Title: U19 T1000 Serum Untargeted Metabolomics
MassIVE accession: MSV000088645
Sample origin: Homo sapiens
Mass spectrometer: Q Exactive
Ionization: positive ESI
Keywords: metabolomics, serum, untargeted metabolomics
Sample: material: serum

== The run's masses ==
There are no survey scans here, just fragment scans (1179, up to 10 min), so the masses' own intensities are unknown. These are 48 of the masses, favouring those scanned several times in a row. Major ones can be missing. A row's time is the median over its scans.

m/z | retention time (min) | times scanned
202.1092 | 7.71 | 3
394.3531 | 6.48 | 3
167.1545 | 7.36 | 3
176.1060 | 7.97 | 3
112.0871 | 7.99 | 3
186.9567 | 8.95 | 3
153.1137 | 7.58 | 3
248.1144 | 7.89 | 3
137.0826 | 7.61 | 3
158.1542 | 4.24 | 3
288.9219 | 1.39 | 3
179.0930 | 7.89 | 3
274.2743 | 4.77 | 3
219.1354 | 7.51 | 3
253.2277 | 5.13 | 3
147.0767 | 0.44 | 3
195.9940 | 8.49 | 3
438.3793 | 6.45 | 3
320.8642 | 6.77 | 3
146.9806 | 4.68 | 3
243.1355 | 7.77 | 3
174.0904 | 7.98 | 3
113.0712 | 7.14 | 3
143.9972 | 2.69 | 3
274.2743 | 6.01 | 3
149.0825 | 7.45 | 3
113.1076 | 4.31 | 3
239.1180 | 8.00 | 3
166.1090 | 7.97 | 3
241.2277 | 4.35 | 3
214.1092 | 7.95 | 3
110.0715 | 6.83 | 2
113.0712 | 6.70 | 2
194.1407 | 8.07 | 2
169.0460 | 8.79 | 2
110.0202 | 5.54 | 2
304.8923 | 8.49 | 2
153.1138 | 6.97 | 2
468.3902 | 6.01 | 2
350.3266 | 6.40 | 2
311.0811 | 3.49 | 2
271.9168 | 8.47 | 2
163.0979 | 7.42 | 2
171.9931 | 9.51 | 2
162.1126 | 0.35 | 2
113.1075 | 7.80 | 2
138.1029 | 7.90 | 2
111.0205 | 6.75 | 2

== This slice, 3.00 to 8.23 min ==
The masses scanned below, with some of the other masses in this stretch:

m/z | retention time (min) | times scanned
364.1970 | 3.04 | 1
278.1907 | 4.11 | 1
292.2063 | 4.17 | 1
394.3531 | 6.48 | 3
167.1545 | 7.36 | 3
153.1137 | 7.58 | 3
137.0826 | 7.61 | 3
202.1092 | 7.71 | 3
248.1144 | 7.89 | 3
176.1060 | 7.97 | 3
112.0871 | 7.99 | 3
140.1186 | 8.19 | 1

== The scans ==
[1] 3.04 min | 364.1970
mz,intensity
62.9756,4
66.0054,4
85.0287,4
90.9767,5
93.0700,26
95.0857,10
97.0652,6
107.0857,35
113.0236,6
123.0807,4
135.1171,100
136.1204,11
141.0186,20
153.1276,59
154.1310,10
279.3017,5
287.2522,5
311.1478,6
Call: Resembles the [M+NH4]+ spectrum of 2-(hydroxymethyl)-6-[4-(hydroxymethyl)-1-propan-2-ylcyclohex-3-en-1-yl]oxyoxane-3,4,5-triol (CC(C)C1(OC2OC(CO)C(O)C(O)C2O)CC=C(CO)CC1, m/z 350.2173); the precursor differs by +O -H2. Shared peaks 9, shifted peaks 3. Ion C16H30NO8+, neutral C16H26O8. The link is tentative.
Peak assignments:
  m/z 85.0287 C4H5O2+
  m/z 93.0700 C7H9+
  m/z 95.0857 C7H11+
  m/z 97.0652 C6H9O+
  m/z 107.0857 C8H11+
  m/z 123.0807 C8H11O+
  m/z 135.1171 C10H15+
  m/z 141.0186 C6H5O4+
  m/z 153.1276 C10H17O+

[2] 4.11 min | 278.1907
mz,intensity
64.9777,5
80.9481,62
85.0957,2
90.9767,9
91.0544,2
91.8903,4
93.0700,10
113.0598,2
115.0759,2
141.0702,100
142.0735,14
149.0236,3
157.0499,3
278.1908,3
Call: Ion formula C20H24N+; adduct and structure open. Class: Naphthalenes.
Peak assignments:
  m/z 93.0700 C7H9+ loss of C13H15N
  m/z 141.0702 C11H9+ loss of C9H15N
  m/z 278.1908 C20H24N+ (precursor)

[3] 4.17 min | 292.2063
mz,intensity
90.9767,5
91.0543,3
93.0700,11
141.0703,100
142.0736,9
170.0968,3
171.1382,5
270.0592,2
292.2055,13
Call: Ion formula C21H26N+; adduct and structure open. Class: Naphthalenes.
Peak assignments:
  m/z 93.0700 C7H9+ loss of C14H17N
  m/z 141.0703 C11H9+ loss of C10H17N
  m/z 292.2055 C21H26N+ (precursor)

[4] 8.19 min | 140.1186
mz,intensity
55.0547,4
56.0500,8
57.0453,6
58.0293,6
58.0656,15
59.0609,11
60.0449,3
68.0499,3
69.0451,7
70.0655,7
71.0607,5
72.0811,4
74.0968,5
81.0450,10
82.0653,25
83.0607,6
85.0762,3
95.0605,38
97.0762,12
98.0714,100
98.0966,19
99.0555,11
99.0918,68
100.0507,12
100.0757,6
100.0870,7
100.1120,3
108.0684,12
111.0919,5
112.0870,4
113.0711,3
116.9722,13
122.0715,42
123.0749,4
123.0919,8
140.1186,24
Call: Ion formula C7H14N3+; adduct and structure open.
Peak assignments:
  m/z 56.0500 C3H6N+ loss of C4H8N2
  m/z 57.0453 C2H5N2+ loss of C5H9N
  m/z 58.0656 C3H8N+ loss of C4H6N2
  m/z 59.0609 C2H7N2+ loss of C5H7N
  m/z 69.0451 C3H5N2+ loss of C4H9N
  m/z 70.0655 C4H8N+ loss of C3H6N2
  m/z 71.0607 C3H7N2+ loss of C4H7N
  m/z 72.0811 C4H10N+ loss of C3H4N2
  m/z 74.0968 C4H12N+ loss of C3H2N2
  m/z 81.0450 C4H5N2+ loss of C3H9N
  m/z 82.0653 C5H8N+ loss of C2H6N2
  m/z 83.0607 C4H7N2+ loss of C3H7N
  m/z 95.0605 C5H7N2+ loss of C2H7N
  m/z 97.0762 C5H9N2+ loss of C2H5N
  m/z 98.0714 C4H8N3+ loss of C3H6
  m/z 98.0966 C6H12N+ loss of CH2N2
  m/z 99.0918 C5H11N2+ loss of C2H3N
  m/z 100.0870 C4H10N3+ loss of C3H4
  m/z 108.0684 C6H8N2+•
  m/z 111.0919 C6H11N2+ loss of CH3N
  m/z 123.0919 C7H11N2+ loss of NH3
  m/z 140.1186 C7H14N3+ (precursor)

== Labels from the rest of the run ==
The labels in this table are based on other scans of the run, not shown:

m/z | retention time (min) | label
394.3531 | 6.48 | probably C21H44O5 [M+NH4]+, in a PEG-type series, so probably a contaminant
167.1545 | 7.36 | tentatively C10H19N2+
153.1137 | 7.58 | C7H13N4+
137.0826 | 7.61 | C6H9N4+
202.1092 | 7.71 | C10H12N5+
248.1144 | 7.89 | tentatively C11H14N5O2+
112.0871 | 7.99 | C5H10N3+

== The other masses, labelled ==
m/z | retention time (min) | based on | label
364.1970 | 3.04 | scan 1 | probably C16H26O8 [M+NH4]+
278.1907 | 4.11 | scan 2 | C20H24N+
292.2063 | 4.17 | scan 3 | C21H26N+
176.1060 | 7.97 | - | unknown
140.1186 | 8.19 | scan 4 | C7H14N3+